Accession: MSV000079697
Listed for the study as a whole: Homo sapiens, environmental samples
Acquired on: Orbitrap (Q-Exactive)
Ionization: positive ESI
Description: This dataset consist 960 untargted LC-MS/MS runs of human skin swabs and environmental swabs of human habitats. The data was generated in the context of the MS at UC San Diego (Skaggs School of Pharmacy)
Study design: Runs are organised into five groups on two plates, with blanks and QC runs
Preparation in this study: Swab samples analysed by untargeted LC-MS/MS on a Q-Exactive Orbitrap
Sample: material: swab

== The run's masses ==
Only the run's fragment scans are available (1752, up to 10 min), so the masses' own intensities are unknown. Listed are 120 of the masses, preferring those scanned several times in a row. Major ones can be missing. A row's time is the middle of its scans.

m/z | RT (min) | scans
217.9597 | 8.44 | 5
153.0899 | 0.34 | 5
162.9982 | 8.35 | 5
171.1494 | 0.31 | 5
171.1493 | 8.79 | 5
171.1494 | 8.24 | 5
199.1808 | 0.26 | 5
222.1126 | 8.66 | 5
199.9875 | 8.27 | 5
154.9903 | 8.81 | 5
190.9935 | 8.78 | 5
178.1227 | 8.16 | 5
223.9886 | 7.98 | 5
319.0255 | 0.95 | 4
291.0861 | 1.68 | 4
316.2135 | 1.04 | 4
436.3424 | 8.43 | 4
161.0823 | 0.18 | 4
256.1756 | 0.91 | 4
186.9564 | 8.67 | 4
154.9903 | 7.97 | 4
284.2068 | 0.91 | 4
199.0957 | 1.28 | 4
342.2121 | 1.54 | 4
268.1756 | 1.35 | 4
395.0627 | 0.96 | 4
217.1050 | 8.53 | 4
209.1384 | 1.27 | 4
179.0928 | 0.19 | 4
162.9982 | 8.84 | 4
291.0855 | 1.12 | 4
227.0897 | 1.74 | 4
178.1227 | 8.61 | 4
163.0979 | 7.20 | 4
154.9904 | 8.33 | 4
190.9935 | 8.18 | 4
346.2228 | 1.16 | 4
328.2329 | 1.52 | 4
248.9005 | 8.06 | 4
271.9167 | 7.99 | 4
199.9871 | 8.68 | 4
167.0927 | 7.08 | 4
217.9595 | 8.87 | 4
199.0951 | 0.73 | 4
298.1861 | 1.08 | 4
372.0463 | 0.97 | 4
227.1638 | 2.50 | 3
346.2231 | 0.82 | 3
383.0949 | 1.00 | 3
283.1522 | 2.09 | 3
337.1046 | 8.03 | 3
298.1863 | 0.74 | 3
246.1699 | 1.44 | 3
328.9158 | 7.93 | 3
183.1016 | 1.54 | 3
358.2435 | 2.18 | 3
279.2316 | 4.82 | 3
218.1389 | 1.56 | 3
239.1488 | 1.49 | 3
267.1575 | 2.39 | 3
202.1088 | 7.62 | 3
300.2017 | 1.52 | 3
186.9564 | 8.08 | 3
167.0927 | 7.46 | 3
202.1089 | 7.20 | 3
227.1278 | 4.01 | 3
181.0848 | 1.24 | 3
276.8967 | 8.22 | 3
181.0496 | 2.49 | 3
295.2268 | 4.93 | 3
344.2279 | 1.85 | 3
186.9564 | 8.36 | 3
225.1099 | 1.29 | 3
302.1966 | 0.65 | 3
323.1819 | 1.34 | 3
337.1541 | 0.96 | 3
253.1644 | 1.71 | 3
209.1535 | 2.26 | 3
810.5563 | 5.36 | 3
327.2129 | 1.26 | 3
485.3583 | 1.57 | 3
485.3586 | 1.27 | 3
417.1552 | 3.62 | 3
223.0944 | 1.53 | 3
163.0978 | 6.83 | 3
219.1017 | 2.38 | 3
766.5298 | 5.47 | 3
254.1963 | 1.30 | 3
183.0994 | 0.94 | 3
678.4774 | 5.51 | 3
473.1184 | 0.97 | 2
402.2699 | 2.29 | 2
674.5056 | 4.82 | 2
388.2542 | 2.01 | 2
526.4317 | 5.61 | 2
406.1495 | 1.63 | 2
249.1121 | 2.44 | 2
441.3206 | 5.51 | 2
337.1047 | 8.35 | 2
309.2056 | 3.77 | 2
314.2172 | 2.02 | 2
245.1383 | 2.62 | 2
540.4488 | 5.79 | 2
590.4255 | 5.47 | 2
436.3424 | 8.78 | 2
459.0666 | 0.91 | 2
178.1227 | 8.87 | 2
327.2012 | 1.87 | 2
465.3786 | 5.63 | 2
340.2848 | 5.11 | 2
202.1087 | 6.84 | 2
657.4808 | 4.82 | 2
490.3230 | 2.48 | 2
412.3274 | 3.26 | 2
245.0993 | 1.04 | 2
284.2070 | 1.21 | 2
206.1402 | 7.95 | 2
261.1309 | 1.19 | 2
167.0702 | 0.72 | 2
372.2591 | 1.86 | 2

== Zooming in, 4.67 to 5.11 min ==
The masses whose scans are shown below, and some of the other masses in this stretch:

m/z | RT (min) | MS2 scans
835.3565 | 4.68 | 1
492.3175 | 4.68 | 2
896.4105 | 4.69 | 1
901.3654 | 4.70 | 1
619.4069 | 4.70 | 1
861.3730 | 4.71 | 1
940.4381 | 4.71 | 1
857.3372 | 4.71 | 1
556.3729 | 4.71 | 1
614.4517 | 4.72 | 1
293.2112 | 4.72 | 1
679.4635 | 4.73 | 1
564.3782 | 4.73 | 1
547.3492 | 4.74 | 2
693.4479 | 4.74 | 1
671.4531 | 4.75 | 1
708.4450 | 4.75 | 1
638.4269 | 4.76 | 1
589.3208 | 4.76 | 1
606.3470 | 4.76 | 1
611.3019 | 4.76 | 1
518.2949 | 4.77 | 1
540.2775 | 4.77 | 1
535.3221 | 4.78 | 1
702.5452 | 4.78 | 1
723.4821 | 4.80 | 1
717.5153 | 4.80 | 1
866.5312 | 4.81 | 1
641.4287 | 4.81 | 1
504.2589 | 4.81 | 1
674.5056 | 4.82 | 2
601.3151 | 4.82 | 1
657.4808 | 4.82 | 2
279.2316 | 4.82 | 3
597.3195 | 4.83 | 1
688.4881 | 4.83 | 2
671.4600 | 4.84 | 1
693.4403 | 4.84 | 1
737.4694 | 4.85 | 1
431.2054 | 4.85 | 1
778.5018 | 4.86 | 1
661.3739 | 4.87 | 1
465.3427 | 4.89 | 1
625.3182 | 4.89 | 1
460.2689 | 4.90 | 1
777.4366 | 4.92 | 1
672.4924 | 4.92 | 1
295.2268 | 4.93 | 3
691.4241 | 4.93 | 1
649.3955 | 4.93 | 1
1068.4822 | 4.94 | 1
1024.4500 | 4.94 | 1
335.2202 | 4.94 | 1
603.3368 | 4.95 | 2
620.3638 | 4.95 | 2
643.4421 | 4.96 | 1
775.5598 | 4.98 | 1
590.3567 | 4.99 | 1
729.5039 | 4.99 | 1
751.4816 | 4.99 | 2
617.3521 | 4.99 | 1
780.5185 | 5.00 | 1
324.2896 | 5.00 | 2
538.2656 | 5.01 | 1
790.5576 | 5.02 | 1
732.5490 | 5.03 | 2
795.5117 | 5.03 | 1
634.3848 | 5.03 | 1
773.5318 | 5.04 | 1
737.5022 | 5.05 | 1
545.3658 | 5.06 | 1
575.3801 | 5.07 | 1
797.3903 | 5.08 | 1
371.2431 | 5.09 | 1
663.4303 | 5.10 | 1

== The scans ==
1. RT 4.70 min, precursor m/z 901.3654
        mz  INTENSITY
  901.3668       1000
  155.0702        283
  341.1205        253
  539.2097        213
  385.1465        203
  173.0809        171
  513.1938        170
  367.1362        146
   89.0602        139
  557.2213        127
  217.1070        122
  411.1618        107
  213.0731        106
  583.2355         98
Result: By mass alone: 89.0602 C4H9O2+. Often a marker: 89.0602 (polyethylene glycol unit); isomers are possible. Formula: undetermined. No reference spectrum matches.

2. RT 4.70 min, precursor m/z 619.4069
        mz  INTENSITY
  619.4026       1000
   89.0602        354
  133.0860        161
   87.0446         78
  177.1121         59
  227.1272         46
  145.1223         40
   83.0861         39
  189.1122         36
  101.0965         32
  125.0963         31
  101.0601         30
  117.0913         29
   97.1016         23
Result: By mass alone: 125.0963 C8H13O+, 117.0913 C6H13O2+, 101.0965 C6H13O+, 101.0601 C5H9O2+, 97.1016 C7H13+, 89.0602 C4H9O2+, 87.0446 C4H7O2+, 83.0861 C6H11+. Often a marker: 89.0602 (polyethylene glycol unit); isomers are possible. Formula candidates: C32H59O11+, score 0.23; C33H55N4O7+, score 0.14. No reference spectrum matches.

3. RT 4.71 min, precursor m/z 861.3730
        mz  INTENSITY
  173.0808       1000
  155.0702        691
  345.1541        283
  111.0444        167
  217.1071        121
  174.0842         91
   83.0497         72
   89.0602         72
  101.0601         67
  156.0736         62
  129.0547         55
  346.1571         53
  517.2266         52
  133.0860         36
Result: By mass alone: 111.0444 C6H7O2+, 101.0601 C5H9O2+, 89.0602 C4H9O2+, 83.0497 C5H7O+. Formula: undetermined. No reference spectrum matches.

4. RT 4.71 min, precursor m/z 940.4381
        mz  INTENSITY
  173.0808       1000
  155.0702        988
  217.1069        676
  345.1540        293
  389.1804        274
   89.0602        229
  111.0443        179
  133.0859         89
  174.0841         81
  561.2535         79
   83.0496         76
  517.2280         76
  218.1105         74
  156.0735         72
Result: By mass alone: 111.0443 C6H7O2+, 89.0602 C4H9O2+, 83.0496 C5H7O+. Often a marker: 89.0602 (polyethylene glycol unit); isomers are possible. Formula: undetermined. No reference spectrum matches.

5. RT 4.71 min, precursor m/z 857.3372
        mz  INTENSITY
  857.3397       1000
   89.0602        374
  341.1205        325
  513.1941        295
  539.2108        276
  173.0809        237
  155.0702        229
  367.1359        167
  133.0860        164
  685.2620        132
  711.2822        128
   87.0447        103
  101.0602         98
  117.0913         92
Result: Mass differences fit C6H10O4 to 711.2822. By mass alone: 117.0913 C6H13O2+, 101.0602 C5H9O2+, 89.0602 C4H9O2+, 87.0447 C4H7O2+. Often a marker: 89.0602 (polyethylene glycol unit); isomers are possible. Formula: undetermined. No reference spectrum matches.

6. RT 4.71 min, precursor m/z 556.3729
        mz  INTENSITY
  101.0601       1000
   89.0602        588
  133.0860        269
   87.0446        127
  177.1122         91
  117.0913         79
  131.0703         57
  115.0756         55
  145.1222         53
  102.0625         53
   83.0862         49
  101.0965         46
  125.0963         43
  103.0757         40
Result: Ion formula probably C27H50N5O7+. The call may need more than this one scan.
Peaks:
  83.0862 = C6H11+
  87.0446 = C4H7O2+
  101.0601 = C5H9O2+
  101.0965 = C6H13O+
  115.0756 = C6H11O2+
  117.0913 = C6H13O2+
  125.0963 = C8H13O+
  131.0703 = C6H11O3+
  145.1222 = C8H17O2+

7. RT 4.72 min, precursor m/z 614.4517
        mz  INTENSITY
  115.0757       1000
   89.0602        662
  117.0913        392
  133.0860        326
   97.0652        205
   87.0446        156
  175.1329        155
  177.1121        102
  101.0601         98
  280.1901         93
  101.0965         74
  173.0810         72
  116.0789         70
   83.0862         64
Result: By mass alone: 117.0913 C6H13O2+, 115.0757 C6H11O2+, 101.0965 C6H13O+, 101.0601 C5H9O2+, 97.0652 C6H9O+, 89.0602 C4H9O2+, 87.0446 C4H7O2+, 83.0862 C6H11+. Often a marker: 89.0602 (polyethylene glycol unit); isomers are possible. Formula: undetermined. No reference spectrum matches.

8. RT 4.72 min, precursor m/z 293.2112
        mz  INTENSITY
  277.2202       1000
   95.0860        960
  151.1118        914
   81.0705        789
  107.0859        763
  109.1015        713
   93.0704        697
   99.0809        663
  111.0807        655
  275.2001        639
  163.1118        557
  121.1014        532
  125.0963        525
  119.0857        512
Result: Mass differences fit H2O to 275.2001. By mass alone: 125.0963 C8H13O+, 121.1014 C9H13+, 119.0857 C9H11+, 111.0807 C7H11O+, 109.1015 C8H13+, 107.0859 C8H11+, 99.0809 C6H11O+, 95.0860 C7H11+, 93.0704 C7H9+, 81.0705 C6H9+. Formula: undetermined. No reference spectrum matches.

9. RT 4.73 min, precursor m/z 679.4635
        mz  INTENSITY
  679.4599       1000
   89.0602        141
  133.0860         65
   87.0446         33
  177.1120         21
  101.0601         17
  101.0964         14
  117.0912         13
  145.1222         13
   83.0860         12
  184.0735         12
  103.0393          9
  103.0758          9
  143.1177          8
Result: [M+Na]+ of C33H68O12; best candidate, uncertain: PPG (11), CC(O)COC(C)COC(C)COC(C)COC(C)COC(C)COC(C)COC(C)COC(C)COC(C)COC(C)CO. This ion alone may not settle the call.
Peaks:
  83.0860 = C6H11+
  87.0446 = C4H7O2+
  89.0602 = C4H9O2+
  101.0601 = C5H9O2+
  101.0964 = C6H13O+
  103.0393 = C4H7O3+
  103.0758 = C5H11O2+
  117.0912 = C6H13O2+
  145.1222 = C8H17O2+
  679.4599 = C33H68NaO12+ (precursor)

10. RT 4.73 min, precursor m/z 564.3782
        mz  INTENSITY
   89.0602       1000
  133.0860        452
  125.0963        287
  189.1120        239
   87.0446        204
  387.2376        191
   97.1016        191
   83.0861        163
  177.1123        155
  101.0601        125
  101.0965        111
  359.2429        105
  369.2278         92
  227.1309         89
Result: By mass alone: 125.0963 C8H13O+, 101.0965 C6H13O+, 101.0601 C5H9O2+, 97.1016 C7H13+, 89.0602 C4H9O2+, 87.0446 C4H7O2+, 83.0861 C6H11+. Often a marker: 89.0602 (polyethylene glycol unit); isomers are possible. Formula: undetermined. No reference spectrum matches.

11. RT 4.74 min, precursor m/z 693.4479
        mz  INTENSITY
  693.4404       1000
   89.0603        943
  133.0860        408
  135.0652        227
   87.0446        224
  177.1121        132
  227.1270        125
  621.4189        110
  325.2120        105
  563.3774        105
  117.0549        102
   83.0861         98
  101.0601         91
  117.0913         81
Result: By mass alone: 117.0913 C6H13O2+, 117.0549 C5H9O3+, 101.0601 C5H9O2+, 89.0603 C4H9O2+, 87.0446 C4H7O2+, 83.0861 C6H11+. Often a marker: 89.0603 (polyethylene glycol unit); isomers are possible. Formula: undetermined. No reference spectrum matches.

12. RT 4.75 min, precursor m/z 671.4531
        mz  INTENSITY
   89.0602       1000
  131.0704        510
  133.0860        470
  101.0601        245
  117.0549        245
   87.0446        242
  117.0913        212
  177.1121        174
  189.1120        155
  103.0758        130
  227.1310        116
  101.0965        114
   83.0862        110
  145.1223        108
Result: Formula candidates: C40H63O8+, score 0.52. The first would be C40H62O8 as [M+H]+. If C40H63O8+: fragments: 189.1120 C9H17O4+, 145.1223 C8H17O2+, 131.0704 C6H11O3+, 117.0913 C6H13O2+, 117.0549 C5H9O3+, 103.0758 C5H11O2+, 101.0965 C6H13O+, 101.0601 C5H9O2+, 87.0446 C4H7O2+, 83.0862 C6H11+. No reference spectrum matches.

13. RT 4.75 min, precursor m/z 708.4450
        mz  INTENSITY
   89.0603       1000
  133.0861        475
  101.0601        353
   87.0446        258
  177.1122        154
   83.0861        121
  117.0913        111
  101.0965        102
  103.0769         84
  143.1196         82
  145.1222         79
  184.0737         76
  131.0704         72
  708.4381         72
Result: By mass alone: 117.0913 C6H13O2+, 101.0965 C6H13O+, 101.0601 C5H9O2+, 89.0603 C4H9O2+, 87.0446 C4H7O2+, 83.0861 C6H11+. Often a marker: 89.0603 (polyethylene glycol unit); isomers are possible. Formula candidates: C35H67NO11P+, score 0.44. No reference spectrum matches.

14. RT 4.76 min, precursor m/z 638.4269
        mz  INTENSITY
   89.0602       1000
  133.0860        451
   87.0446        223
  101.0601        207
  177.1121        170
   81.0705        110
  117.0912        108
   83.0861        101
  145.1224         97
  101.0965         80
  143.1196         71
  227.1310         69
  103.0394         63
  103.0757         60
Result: Formula candidates: C35H60NO9+, score 0.71. The first would be C35H56O9 as [M+NH4]+. If C35H60NO9+: fragments: 145.1224 C8H17O2+, 117.0912 C6H13O2+, 103.0757 C5H11O2+, 103.0394 C4H7O3+, 101.0965 C6H13O+, 101.0601 C5H9O2+, 87.0446 C4H7O2+, 83.0861 C6H11+, 81.0705 C6H9+. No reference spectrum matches.

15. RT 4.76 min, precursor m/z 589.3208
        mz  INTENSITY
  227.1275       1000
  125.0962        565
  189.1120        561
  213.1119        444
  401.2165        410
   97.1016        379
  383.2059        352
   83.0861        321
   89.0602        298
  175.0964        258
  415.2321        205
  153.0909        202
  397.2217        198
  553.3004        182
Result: Ion formula probably C29H49O12+.
Peaks:
  83.0861 = C6H11+
  89.0602 = C4H9O2+
  97.1016 = C7H13+
  125.0962 = C8H13O+
  153.0909 = C9H13O2+
  175.0964 = C8H15O4+
  189.1120 = C9H17O4+
  213.1119 = C11H17O4+
  227.1275 = C12H19O4+
  383.2059 = C20H31O7+
  397.2217 = C21H33O7+
  401.2165 = C20H33O8+
  415.2321 = C21H35O8+
  553.3004 = C29H45O10+ loss of 2 H2O

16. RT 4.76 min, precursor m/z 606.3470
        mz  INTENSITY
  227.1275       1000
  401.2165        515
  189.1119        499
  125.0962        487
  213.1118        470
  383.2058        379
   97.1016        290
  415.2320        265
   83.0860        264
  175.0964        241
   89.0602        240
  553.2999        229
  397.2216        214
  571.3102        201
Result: Ion formula probably C29H52NO12+.
Peaks:
  83.0860 = C6H11+
  89.0602 = C4H9O2+
  97.1016 = C7H13+
  125.0962 = C8H13O+
  175.0964 = C8H15O4+
  189.1119 = C9H17O4+
  213.1118 = C11H17O4+
  227.1275 = C12H19O4+
  383.2058 = C20H31O7+
  397.2216 = C21H33O7+
  401.2165 = C20H33O8+
  415.2320 = C21H35O8+
  553.2999 = C29H45O10+ loss of 2 H2O + NH3
  571.3102 = C29H47O11+ loss of H2O + NH3

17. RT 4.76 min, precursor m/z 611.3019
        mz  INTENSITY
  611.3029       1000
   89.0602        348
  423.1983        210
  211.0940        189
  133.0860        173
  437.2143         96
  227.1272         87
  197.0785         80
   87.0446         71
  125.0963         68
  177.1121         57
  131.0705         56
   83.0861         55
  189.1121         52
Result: Ion formula probably C29H48NaO12+.
Peaks:
  83.0861 = C6H11+
  87.0446 = C4H7O2+
  89.0602 = C4H9O2+
  125.0963 = C8H13O+
  131.0705 = C6H11O3+
  189.1121 = C9H17O4+
  197.0785 = C8H14NaO4+
  211.0940 = C9H16NaO4+
  227.1272 = C12H19O4+
  423.1983 = C20H32NaO8+
  437.2143 = C21H34NaO8+
  611.3029 = C29H48NaO12+ (precursor)

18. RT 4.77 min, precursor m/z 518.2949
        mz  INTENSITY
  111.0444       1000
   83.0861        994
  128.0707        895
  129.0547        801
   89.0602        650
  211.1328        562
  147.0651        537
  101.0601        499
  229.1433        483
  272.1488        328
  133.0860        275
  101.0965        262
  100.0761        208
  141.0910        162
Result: Formula candidates: C25H44NO10+, score 0.84. If C25H44NO10+: assigned product ions: 272.1488 C13H22NO5+, 229.1433 C12H21O4+, 211.1328 C12H19O3+, 147.0651 C6H11O4+, 141.0910 C8H13O2+, 129.0547 C6H9O3+, 128.0707 C6H10NO2+, 111.0444 C6H7O2+, 101.0965 C6H13O+, 101.0601 C5H9O2+, 100.0761 C5H10NO+, 89.0602 C4H9O2+, 83.0861 C6H11+. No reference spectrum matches.

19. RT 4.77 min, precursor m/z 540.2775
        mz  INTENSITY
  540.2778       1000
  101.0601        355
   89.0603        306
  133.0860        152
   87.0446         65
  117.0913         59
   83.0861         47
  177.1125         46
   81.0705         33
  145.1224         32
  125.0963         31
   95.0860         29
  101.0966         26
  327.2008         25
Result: By mass alone: 125.0963 C8H13O+, 117.0913 C6H13O2+, 101.0966 C6H13O+, 101.0601 C5H9O2+, 95.0860 C7H11+, 89.0603 C4H9O2+, 87.0446 C4H7O2+, 83.0861 C6H11+, 81.0705 C6H9+. Often a marker: 89.0603 (polyethylene glycol unit); isomers are possible. Formula: undetermined. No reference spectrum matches.

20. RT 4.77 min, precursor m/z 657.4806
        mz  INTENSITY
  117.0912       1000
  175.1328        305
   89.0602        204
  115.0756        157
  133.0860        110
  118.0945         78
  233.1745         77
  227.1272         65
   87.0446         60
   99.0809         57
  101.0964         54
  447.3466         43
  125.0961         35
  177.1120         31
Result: Likely PPG (11), CC(O)COC(C)COC(C)COC(C)COC(C)COC(C)COC(C)COC(C)COC(C)COC(C)COC(C)CO (C33H68O12, [M+H]+). Likely class: Organooxygen compounds. A better scan would help confirm this.
Peaks:
  87.0446 = C4H7O2+
  89.0602 = C4H9O2+ (*COC(C)CO)
  99.0809 = C6H11O+
  101.0964 = C6H13O+
  115.0756 = C6H11O2+
  117.0912 = C6H13O2+
  175.1328 = C9H19O3+
  233.1745 = C12H25O4+
Structure candidates for C33H68O12 [M+H]+, most likely first:
  75% PPG (11), CC(O)COC(C)COC(C)COC(C)COC(C)COC(C)COC(C)COC(C)COC(C)COC(C)COC(C)CO
  25% none of these

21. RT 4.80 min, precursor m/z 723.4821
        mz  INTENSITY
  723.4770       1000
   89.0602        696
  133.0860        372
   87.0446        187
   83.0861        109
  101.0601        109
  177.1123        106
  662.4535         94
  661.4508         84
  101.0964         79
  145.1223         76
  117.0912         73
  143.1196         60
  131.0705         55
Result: By mass alone: 131.0705 C6H11O3+, 117.0912 C6H13O2+, 101.0964 C6H13O+, 101.0601 C5H9O2+, 89.0602 C4H9O2+, 87.0446 C4H7O2+, 83.0861 C6H11+. Often a marker: 89.0602 (polyethylene glycol unit); isomers are possible. Formula: undetermined. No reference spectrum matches.

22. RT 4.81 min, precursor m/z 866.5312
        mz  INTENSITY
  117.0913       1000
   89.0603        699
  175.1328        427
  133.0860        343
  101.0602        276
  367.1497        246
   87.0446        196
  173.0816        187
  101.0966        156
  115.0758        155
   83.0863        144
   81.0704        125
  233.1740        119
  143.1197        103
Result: By mass alone: 117.0913 C6H13O2+, 115.0758 C6H11O2+, 101.0966 C6H13O+, 101.0602 C5H9O2+, 89.0603 C4H9O2+, 87.0446 C4H7O2+, 83.0863 C6H11+, 81.0704 C6H9+. Often a marker: 89.0603 (polyethylene glycol unit); isomers are possible. Formula: undetermined. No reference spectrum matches.

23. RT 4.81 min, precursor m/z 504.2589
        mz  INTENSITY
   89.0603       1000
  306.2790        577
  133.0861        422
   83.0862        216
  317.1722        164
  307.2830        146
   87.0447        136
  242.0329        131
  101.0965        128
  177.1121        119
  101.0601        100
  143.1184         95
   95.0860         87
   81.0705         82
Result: By mass alone: 143.1184 C7H15N2O+, 101.0965 C6H13O+, 101.0601 C5H9O2+, 95.0860 C7H11+, 89.0603 C4H9O2+, 87.0447 C4H7O2+, 83.0862 C6H11+, 81.0705 C6H9+. Often a marker: 89.0603 (polyethylene glycol unit); isomers are possible. Formula: undetermined. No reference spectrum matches.

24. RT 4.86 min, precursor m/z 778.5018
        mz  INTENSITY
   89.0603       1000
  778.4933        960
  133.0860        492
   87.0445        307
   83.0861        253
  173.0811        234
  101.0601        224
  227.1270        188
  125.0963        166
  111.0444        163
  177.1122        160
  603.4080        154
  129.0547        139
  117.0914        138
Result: By mass alone: 125.0963 C8H13O+, 117.0914 C6H13O2+, 111.0444 C6H7O2+, 101.0601 C5H9O2+, 89.0603 C4H9O2+, 87.0445 C4H7O2+, 83.0861 C6H11+. Often a marker: 89.0603 (polyethylene glycol unit); isomers are possible. Formula: undetermined. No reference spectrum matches.

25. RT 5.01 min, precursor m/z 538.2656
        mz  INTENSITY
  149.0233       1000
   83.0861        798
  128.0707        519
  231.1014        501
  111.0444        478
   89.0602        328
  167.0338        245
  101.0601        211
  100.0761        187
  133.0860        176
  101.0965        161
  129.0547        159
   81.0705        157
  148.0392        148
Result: Level 4: C27H40NO10+.
Peaks:
  81.0705 = C6H9+
  83.0861 = C6H11+
  89.0602 = C4H9O2+
  100.0761 = C5H10NO+
  101.0601 = C5H9O2+
  101.0965 = C6H13O+
  111.0444 = C6H7O2+
  128.0707 = C6H10NO2+
  129.0547 = C6H9O3+
  148.0392 = C8H6NO2+
  149.0233 = C8H5O3+
  167.0338 = C8H7O4+
  231.1014 = C14H15O3+

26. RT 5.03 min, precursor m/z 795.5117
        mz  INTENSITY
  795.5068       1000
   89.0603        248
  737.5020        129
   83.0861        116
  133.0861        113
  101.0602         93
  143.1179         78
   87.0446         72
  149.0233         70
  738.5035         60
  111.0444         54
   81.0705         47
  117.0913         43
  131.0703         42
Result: By mass alone: 117.0913 C6H13O2+, 111.0444 C6H7O2+, 101.0602 C5H9O2+, 89.0603 C4H9O2+, 87.0446 C4H7O2+, 83.0861 C6H11+, 81.0705 C6H9+. Often a marker: 89.0603 (polyethylene glycol unit); isomers are possible. Formula: undetermined. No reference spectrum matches.

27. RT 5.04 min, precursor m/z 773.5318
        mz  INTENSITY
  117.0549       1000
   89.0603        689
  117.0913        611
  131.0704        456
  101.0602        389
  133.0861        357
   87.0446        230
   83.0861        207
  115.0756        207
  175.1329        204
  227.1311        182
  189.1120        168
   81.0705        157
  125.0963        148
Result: By mass alone: 131.0704 C6H11O3+, 125.0963 C8H13O+, 117.0913 C6H13O2+, 117.0549 C5H9O3+, 115.0756 C6H11O2+, 101.0602 C5H9O2+, 89.0603 C4H9O2+, 87.0446 C4H7O2+, 83.0861 C6H11+, 81.0705 C6H9+. Often a marker: 89.0603 (polyethylene glycol unit); isomers are possible. Formula: undetermined. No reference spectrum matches.

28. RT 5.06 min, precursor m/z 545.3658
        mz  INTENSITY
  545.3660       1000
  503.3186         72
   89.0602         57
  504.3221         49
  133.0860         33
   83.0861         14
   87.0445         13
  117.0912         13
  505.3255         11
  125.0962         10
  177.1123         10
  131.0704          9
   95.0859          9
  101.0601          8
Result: Ion C27H54NaO9+, likely [M+Na]+ of C27H54O9; structure open. Likely class: Organooxygen compounds. This ion alone may not settle the call.
Peaks:
  83.0861 = C6H11+
  87.0445 = C4H7O2+
  89.0602 = C4H9O2+
  95.0859 = C7H11+
  101.0601 = C5H9O2+
  117.0912 = C6H13O2+
  125.0962 = C8H13O+
  131.0704 = C6H11O3+
  503.3186 = C24H48NaO9+ loss of C3H6
  545.3660 = C27H54NaO9+ (precursor)

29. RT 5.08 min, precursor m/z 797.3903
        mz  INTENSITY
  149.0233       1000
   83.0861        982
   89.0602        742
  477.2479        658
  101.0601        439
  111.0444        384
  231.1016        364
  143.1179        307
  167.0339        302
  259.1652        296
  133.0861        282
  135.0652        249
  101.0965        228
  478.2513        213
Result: By mass alone: 111.0444 C6H7O2+, 101.0965 C6H13O+, 101.0601 C5H9O2+, 89.0602 C4H9O2+, 83.0861 C6H11+. Often a marker: 89.0602 (polyethylene glycol unit); isomers are possible. Formula: undetermined. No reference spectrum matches.

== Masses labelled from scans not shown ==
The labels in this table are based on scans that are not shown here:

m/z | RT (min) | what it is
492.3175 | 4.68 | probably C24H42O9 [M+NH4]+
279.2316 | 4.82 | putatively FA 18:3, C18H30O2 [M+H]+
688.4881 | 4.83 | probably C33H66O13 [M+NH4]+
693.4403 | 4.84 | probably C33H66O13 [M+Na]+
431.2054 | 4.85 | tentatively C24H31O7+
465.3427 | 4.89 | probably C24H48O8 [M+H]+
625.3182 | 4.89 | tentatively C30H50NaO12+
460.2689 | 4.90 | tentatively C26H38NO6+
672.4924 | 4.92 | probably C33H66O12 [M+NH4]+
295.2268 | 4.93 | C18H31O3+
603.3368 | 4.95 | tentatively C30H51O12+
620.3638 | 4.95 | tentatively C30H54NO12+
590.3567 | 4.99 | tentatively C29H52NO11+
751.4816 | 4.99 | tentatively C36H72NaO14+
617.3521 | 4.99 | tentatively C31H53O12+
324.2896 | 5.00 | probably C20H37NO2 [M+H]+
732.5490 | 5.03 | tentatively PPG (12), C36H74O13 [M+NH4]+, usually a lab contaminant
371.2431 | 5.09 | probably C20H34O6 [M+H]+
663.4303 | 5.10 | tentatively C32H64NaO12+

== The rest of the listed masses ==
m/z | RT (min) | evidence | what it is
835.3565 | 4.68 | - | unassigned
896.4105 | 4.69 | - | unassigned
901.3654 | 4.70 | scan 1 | unassigned
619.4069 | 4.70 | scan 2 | unassigned
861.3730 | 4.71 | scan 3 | unassigned
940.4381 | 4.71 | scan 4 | unassigned
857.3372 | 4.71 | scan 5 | unassigned
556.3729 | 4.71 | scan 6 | tentatively C27H50N5O7+
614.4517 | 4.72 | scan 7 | unassigned
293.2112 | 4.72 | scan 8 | unassigned
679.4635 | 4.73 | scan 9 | tentatively PPG (11), C33H68O12 [M+Na]+, usually a lab contaminant
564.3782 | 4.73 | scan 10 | unassigned
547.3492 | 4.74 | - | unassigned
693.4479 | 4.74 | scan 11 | unassigned
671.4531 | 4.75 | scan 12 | unassigned
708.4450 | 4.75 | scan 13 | unassigned
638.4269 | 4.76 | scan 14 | unassigned
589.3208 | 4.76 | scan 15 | tentatively C29H49O12+
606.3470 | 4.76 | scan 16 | tentatively C29H52NO12+
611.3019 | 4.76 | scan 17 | tentatively C29H48NaO12+
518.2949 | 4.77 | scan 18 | unassigned
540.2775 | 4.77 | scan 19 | unassigned
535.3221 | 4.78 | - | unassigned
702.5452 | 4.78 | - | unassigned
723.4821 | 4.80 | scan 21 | unassigned
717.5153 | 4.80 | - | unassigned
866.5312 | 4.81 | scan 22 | unassigned
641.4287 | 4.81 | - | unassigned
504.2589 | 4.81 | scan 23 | unassigned
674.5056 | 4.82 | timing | probably [M+NH4]+ of the molecule that gives 657.4808 (likely PPG (11)), usually a lab contaminant
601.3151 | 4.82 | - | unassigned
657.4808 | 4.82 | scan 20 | likely PPG (11), C33H68O12 [M+H]+, usually a lab contaminant
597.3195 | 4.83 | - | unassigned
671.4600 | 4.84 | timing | probably [M+H]+ of the molecule that gives 688.4881 (C33H66O13)
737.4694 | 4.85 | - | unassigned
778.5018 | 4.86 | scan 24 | unassigned
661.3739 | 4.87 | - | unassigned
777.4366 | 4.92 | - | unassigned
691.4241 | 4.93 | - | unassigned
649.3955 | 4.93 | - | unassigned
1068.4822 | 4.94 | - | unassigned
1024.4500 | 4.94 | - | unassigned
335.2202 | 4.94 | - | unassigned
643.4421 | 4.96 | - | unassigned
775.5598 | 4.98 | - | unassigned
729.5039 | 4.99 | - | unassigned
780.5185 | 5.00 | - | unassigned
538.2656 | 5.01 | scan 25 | C27H40NO10+
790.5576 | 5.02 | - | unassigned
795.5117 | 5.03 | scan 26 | unassigned
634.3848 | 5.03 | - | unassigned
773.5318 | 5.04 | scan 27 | unassigned
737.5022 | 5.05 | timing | probably [M+Na]+ of the molecule that gives 732.5490 (tentatively PPG (12)), usually a lab contaminant
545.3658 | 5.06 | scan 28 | probably C27H54O9 [M+Na]+
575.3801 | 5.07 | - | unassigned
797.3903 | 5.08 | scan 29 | unassigned

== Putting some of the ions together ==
- At 4.82 min, 2 masses probably come from one molecule, likely PPG (11) (C33H68O12), usually a lab contaminant: 657.4808 [M+H]+ and 674.5056 [M+NH4]+.
- At 4.83 min, 2 masses probably come from one molecule, C33H66O13: 688.4881 [M+NH4]+ and 671.4600 [M+H]+.
- At 5.03 min, 2 masses probably come from one molecule, tentatively PPG (12) (C36H74O13), usually a lab contaminant: 732.5490 [M+NH4]+ and 737.5022 [M+Na]+.